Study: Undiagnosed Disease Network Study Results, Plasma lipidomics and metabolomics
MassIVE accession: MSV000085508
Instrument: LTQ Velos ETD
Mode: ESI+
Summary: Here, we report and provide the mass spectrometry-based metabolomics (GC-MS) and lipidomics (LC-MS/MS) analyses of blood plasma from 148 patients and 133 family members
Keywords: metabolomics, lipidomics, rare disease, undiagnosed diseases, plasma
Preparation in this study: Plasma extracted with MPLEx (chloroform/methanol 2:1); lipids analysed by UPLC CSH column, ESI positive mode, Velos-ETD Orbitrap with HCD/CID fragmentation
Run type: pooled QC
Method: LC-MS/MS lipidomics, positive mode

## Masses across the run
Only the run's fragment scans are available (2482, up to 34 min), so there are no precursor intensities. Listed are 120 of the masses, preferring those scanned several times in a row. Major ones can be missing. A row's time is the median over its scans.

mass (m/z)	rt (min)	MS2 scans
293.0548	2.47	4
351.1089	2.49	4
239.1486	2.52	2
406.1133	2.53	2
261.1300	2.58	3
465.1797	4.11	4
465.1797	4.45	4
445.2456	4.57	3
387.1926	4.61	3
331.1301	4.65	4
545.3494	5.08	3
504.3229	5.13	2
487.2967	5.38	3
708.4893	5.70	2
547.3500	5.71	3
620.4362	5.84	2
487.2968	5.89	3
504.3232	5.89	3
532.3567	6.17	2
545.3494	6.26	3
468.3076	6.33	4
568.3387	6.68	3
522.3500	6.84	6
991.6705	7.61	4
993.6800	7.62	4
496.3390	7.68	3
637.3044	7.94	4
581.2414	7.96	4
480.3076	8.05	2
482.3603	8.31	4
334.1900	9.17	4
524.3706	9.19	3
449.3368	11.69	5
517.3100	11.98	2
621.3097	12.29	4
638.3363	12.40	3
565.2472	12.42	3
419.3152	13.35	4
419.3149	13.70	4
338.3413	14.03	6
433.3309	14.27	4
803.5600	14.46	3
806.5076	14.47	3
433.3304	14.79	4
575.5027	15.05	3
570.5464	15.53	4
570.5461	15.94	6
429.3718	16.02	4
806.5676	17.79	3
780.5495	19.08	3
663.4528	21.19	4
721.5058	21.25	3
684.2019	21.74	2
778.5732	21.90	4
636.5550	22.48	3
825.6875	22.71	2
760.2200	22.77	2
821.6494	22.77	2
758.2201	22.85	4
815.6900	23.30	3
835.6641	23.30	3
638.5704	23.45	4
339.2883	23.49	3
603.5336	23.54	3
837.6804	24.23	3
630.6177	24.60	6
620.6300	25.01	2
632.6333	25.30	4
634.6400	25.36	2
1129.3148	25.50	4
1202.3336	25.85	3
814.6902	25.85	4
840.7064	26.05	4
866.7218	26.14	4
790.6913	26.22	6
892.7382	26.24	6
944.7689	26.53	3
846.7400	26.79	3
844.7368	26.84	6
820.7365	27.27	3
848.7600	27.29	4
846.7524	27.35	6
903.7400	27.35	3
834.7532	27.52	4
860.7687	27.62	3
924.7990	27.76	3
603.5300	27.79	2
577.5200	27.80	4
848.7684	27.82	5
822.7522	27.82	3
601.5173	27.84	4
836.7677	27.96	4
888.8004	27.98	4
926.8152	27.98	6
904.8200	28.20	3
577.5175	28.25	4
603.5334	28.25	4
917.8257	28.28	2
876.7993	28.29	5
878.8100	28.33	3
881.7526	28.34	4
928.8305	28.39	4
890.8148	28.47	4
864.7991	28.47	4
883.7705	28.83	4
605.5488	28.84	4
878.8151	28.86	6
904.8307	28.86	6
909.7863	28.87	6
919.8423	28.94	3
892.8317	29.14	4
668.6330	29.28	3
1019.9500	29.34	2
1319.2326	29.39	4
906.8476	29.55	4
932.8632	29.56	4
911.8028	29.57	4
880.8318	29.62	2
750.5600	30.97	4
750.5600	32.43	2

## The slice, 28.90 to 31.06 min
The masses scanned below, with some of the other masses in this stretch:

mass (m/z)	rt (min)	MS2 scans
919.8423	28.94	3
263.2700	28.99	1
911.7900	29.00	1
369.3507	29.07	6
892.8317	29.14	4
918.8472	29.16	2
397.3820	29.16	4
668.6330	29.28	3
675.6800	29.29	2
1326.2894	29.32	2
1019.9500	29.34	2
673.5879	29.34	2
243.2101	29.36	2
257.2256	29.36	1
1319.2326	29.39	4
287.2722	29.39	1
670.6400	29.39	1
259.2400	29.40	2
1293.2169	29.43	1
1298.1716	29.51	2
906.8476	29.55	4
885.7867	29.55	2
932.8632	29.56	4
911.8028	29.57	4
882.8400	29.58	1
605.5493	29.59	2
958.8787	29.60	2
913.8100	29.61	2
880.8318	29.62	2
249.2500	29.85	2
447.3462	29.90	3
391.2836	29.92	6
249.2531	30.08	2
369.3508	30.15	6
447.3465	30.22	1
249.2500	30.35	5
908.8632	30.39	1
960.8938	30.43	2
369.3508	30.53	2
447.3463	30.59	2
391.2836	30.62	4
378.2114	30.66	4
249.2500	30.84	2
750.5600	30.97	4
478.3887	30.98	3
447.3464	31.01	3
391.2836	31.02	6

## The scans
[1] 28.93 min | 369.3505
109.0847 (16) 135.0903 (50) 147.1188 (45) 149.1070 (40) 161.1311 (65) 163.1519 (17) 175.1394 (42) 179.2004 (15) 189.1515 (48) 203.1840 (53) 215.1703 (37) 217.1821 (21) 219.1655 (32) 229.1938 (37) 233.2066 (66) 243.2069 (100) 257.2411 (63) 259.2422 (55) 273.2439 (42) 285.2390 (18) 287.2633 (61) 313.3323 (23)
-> Ion formula probably C27H45+. A better scan would help confirm this. Much of the strong signal is not assigned to this ion.

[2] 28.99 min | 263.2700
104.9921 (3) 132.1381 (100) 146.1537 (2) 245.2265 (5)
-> Ion formula probably C14H35N2O2+.
Assigned peaks:
- 132.1381 C7H18NO+ (loss of C7H17NO)

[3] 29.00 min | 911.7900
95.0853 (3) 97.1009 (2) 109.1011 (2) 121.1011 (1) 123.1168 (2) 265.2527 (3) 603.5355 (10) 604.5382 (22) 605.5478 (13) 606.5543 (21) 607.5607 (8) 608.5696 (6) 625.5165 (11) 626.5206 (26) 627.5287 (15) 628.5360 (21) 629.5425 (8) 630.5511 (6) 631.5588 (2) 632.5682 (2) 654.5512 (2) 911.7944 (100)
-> Ion formula probably C57H106NaO6+. What was isolated is the M+2 isotope of that ion.

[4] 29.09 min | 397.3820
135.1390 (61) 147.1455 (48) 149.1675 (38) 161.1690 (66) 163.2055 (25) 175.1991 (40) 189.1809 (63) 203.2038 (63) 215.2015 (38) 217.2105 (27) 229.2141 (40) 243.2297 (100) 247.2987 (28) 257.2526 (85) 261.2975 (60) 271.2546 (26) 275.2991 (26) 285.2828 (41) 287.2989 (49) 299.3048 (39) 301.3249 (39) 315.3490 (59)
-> Ion formula probably C29H49+. A better scan would help confirm this. Much of the strong signal is not assigned to this ion.

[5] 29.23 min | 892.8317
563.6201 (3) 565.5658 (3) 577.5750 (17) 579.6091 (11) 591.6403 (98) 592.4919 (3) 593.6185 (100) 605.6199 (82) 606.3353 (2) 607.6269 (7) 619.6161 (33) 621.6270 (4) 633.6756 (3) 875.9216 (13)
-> Ion formula probably C56H110NO6+.

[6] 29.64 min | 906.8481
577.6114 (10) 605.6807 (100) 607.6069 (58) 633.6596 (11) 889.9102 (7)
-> Ion formula probably C57H112NO6+. A better scan would help confirm this.

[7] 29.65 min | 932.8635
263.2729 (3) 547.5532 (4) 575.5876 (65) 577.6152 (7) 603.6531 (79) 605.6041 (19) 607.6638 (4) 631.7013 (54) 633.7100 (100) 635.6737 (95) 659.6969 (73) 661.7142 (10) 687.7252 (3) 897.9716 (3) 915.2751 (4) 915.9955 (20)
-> The ion is C59H114NO6+. A better scan would help confirm this.

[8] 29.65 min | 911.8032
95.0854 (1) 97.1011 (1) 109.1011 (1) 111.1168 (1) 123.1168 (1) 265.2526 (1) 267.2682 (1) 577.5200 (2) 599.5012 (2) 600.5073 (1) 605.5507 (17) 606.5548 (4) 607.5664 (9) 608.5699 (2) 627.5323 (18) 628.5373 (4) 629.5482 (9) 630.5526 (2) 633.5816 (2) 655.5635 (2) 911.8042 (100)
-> C57H108NaO6+; most likely C57H108O6 as [M+Na]+. No structure assigned. Likely class: Glycerolipids.
Assigned peaks:
- 95.0854 C7H11+
- 97.1011 C7H13+
- 109.1011 C8H13+
- 265.2526 C18H33O+
- 267.2682 C18H35O+
- 577.5200 C37H69O4+
- 599.5012 C37H68NaO4+
- 605.5507 C39H73O4+
- 607.5664 C39H75O4+
- 627.5323 C39H72NaO4+
- 633.5816 C41H77O4+
- 655.5635 C41H76NaO4+
- 911.8042 precursor

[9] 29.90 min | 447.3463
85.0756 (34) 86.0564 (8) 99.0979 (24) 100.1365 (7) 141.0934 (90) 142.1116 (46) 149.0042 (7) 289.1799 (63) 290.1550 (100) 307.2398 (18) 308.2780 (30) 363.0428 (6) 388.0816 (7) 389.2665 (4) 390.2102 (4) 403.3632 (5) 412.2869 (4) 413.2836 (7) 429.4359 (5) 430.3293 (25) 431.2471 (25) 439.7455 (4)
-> Ion formula probably C28H47O4+. Much of the strong signal is not assigned to this ion.

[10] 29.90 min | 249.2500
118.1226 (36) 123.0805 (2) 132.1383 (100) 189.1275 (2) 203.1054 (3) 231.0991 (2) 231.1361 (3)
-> No confident formula. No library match.

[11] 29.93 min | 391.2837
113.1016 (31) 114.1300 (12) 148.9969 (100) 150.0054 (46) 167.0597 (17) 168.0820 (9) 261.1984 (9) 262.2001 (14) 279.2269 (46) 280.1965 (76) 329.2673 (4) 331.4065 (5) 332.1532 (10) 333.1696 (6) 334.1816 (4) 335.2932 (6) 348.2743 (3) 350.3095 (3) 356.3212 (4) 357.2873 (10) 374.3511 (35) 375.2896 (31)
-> Ion formula probably C24H39O4+. Much of the strong signal is not assigned to this ion.

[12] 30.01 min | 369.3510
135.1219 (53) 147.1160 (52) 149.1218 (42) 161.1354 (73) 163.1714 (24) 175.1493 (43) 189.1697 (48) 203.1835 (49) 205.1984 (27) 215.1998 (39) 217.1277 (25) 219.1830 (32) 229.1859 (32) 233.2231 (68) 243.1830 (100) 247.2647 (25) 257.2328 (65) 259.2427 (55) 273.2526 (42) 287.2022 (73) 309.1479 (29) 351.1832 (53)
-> The ion is C27H45+. A better scan would help confirm this.

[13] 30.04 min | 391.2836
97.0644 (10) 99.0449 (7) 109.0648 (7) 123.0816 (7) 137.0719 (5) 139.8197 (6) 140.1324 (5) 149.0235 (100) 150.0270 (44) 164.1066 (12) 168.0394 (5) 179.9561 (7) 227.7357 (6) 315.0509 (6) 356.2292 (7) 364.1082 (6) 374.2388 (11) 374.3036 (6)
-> C24H39O4+; most likely C24H38O4 as [M+H]+. No structure assigned. Likely class: Benzene and substituted derivatives.
Assigned peaks:
- 97.0644 C6H9O+
- 99.0449 C5H7O2+
- 109.0648 C7H9O+
- 149.0235 C8H5O3+
Ranked candidates for C24H38O4 [M+H]+:
- Dioctyl Phthalate, CCCCCCCCOC(=O)c1ccccc1C(=O)OCCCCCCCC: 0.06
- Diisooctyl phthalate, CC(C)CCCCCOC(=O)c1ccccc1C(=O)OCCCCCC(C)C: 0.05
- Di-n-2-propylpentylphthalate, CCCC(CCC)COC(=O)c1ccccc1C(=O)OCC(CCC)CCC: 0.04
- other: 0.85

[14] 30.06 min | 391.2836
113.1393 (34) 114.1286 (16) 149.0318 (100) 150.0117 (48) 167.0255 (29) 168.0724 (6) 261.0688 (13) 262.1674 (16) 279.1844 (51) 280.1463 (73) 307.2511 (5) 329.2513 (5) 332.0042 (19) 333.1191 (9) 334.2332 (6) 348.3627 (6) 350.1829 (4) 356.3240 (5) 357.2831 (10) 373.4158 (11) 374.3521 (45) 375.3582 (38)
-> The ion is C24H39O4+. A better scan would help confirm this. Much of the strong signal is not assigned to this ion.

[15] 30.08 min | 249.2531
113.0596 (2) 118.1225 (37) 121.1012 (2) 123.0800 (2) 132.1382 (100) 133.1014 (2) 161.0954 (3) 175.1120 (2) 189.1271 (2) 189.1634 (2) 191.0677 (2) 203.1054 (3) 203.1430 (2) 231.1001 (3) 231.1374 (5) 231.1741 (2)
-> Fragments with one fitting formula: 132.1382 C7H18NO+, 118.1225 C6H16NO+. No confident formula. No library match.

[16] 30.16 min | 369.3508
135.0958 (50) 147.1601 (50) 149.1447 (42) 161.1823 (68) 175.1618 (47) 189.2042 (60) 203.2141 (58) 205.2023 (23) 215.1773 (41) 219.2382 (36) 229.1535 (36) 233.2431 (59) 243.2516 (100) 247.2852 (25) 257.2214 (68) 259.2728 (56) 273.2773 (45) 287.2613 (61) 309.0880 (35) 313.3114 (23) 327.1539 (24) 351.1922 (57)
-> Ion formula probably C27H45+. A better scan would help confirm this. Much of the strong signal is not assigned to this ion.

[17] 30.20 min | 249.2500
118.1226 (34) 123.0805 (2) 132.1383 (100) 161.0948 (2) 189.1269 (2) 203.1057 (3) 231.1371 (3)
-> No confident formula. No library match.

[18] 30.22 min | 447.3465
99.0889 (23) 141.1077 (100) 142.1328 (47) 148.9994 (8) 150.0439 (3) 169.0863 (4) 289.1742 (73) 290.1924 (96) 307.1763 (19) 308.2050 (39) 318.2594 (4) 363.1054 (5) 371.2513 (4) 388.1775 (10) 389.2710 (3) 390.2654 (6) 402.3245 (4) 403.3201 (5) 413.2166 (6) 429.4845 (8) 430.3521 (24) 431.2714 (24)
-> Ion formula probably C28H47O4+. Much of the strong signal is not assigned to this ion.

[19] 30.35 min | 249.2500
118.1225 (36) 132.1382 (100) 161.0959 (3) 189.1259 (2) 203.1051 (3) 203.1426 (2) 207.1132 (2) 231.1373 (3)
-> No confident formula. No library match.

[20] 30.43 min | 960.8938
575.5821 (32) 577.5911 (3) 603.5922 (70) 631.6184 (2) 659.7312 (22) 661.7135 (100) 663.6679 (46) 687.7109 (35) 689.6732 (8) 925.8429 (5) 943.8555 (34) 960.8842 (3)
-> Ion formula probably C61H118NO6+. A better scan would help confirm this.

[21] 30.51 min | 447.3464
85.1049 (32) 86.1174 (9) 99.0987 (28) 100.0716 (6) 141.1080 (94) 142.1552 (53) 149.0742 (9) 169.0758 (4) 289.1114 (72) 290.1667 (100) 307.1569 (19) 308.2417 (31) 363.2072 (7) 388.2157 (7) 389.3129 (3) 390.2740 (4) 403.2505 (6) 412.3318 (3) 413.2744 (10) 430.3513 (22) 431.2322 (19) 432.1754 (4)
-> Ion formula probably C28H47O4+. A better scan would help confirm this. Much of the strong signal is not assigned to this ion.

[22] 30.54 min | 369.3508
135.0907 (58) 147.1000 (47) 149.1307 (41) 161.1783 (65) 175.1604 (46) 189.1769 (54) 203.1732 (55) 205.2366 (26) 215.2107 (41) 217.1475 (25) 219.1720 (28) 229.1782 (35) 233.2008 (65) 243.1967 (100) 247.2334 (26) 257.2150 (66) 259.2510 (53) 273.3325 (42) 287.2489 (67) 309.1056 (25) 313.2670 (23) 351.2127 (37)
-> Ion formula probably C27H45+. A better scan would help confirm this. Much of the strong signal is not assigned to this ion.

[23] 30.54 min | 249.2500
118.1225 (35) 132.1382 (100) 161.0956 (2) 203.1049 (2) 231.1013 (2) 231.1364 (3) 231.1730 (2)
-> No confident formula. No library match.

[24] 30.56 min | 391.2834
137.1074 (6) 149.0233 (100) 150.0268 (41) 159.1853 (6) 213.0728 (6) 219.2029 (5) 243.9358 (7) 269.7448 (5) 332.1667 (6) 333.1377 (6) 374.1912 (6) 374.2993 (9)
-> Tentatively Dioctyl Phthalate, CCCCCCCCOC(=O)c1ccccc1C(=O)OCCCCCCCC or a related isomer (C24H38O4, [M+H]+). Likely class: Benzene and substituted derivatives.
Assigned peaks:
- 149.0233 C8H5O3+
Ranked candidates for C24H38O4 [M+H]+:
- Dioctyl Phthalate, CCCCCCCCOC(=O)c1ccccc1C(=O)OCCCCCCCC: 0.07
- Diisooctyl phthalate, CC(C)CCCCCOC(=O)c1ccccc1C(=O)OCCCCCC(C)C: 0.06
- Di-n-2-propylpentylphthalate, CCCC(CCC)COC(=O)c1ccccc1C(=O)OCC(CCC)CCC: 0.06
- other: 0.81

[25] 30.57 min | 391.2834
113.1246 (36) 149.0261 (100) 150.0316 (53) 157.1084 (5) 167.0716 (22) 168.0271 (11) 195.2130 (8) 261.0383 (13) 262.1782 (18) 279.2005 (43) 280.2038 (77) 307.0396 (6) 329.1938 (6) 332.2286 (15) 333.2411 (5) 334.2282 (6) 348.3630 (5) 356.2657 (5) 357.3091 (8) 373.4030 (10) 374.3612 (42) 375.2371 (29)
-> C24H39O4+; most likely C24H38O4 as [M+H]+. No structure assigned.

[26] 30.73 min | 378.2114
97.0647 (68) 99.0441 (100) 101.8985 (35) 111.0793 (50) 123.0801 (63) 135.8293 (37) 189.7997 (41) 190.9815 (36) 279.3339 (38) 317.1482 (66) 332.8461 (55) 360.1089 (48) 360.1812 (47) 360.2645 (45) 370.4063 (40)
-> Ion formula probably C17H32NO8+. The call may need more than this one scan.

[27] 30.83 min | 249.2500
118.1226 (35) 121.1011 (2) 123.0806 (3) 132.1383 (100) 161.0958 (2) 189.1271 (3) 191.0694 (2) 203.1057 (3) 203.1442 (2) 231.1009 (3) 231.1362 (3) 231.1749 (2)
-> No confident formula. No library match.

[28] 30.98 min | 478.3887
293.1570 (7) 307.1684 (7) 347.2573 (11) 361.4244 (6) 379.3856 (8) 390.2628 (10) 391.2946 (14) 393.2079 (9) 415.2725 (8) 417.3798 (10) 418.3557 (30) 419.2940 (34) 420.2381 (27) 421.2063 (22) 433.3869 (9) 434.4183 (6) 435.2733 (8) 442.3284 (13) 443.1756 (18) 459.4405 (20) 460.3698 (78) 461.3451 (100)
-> Ion formula probably C29H52NO4+.

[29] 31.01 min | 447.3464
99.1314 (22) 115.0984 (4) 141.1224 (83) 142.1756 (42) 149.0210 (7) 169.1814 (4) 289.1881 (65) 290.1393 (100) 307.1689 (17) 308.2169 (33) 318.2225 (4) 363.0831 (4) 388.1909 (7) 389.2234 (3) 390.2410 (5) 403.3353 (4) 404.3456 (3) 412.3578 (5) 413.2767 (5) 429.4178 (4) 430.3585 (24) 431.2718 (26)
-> Ion formula probably C28H47O4+. A better scan would help confirm this. Much of the strong signal is not assigned to this ion.

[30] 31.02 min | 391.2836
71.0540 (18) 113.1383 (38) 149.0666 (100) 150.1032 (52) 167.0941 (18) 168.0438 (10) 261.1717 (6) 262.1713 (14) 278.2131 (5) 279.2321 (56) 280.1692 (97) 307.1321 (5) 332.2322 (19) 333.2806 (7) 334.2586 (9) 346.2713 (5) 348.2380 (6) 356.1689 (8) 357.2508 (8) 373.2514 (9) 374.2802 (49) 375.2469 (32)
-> The ion is C24H39O4+. A better scan would help confirm this.

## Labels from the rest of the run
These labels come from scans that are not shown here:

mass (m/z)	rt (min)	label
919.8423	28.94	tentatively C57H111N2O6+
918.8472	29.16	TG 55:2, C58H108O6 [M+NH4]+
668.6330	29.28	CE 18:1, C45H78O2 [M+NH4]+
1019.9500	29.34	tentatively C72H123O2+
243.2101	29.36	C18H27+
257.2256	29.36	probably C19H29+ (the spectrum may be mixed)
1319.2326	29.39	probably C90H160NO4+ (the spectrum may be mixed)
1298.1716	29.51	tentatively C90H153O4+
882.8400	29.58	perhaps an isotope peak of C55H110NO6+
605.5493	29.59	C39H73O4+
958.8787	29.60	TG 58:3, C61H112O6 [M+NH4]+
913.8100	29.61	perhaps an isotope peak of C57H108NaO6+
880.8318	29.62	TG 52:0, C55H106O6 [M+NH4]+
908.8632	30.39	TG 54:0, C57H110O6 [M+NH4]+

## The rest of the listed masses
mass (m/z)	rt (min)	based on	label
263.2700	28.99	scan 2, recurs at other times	tentatively C14H35N2O2+ (perhaps background, or a peak's tail)
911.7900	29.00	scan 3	perhaps an isotope peak of C57H106NaO6+
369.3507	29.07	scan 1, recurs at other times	tentatively C27H45+ (the spectrum may be mixed) (perhaps background, or a peak's tail)
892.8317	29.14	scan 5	tentatively C56H110NO6+
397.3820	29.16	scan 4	tentatively C29H49+ (the spectrum may be mixed)
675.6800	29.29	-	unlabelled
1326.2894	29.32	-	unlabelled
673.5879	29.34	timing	probably [M+Na]+ of the molecule that gives 668.6330 (CE 18:1)
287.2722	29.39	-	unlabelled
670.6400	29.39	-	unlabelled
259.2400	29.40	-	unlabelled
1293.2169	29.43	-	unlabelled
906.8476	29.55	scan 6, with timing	probably [M+NH4]+ of the molecule that gives 911.8028 (C57H108O6)
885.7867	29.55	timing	probably [M+Na]+ of the molecule that gives 880.8318 (TG 52:0)
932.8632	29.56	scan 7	probably C59H114NO6+
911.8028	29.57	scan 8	probably C57H108O6 [M+Na]+
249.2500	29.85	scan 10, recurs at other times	unlabelled (perhaps background, or a peak's tail)
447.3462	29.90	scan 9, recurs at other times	tentatively C28H47O4+ (the spectrum may be mixed) (perhaps background, or a peak's tail)
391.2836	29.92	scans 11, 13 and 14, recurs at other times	probably C24H38O4 [M+H]+ (perhaps background, or a peak's tail)
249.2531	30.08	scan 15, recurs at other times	unlabelled (perhaps background, or a peak's tail)
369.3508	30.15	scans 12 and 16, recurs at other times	probably C27H45+ (perhaps background, or a peak's tail)
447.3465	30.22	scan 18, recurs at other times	tentatively C28H47O4+ (the spectrum may be mixed) (perhaps background, or a peak's tail)
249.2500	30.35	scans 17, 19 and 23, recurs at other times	unlabelled (perhaps background, or a peak's tail)
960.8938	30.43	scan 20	tentatively C61H118NO6+
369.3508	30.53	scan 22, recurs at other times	tentatively C27H45+ (the spectrum may be mixed) (perhaps background, or a peak's tail)
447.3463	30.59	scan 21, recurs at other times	tentatively C28H47O4+ (the spectrum may be mixed) (perhaps background, or a peak's tail)
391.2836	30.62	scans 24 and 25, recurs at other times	tentatively Dioctyl Phthalate or an isomer, C24H38O4 [M+H]+, usually a lab contaminant (perhaps background, or a peak's tail)
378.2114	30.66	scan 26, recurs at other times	tentatively C17H32NO8+ (perhaps background, or a peak's tail)
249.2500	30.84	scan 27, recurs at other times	unlabelled (perhaps background, or a peak's tail)
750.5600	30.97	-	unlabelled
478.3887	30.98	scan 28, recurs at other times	tentatively C29H52NO4+ (perhaps background, or a peak's tail)
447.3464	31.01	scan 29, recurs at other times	tentatively C28H47O4+ (the spectrum may be mixed) (perhaps background, or a peak's tail)
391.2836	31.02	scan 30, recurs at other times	probably C24H39O4+ (perhaps background, or a peak's tail)

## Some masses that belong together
- At 29.28 min, 2 masses probably come from one molecule, CE 18:1 (C45H78O2): 668.6330 [M+NH4]+ and 673.5879 [M+Na]+.
- At 29.57 min, 2 masses probably come from one molecule, C57H108O6: 911.8028 [M+Na]+ and 906.8476 [M+NH4]+.
- At 29.62 min, 2 masses probably come from one molecule, TG 52:0 (C55H106O6): 880.8318 [M+NH4]+ and 885.7867 [M+Na]+.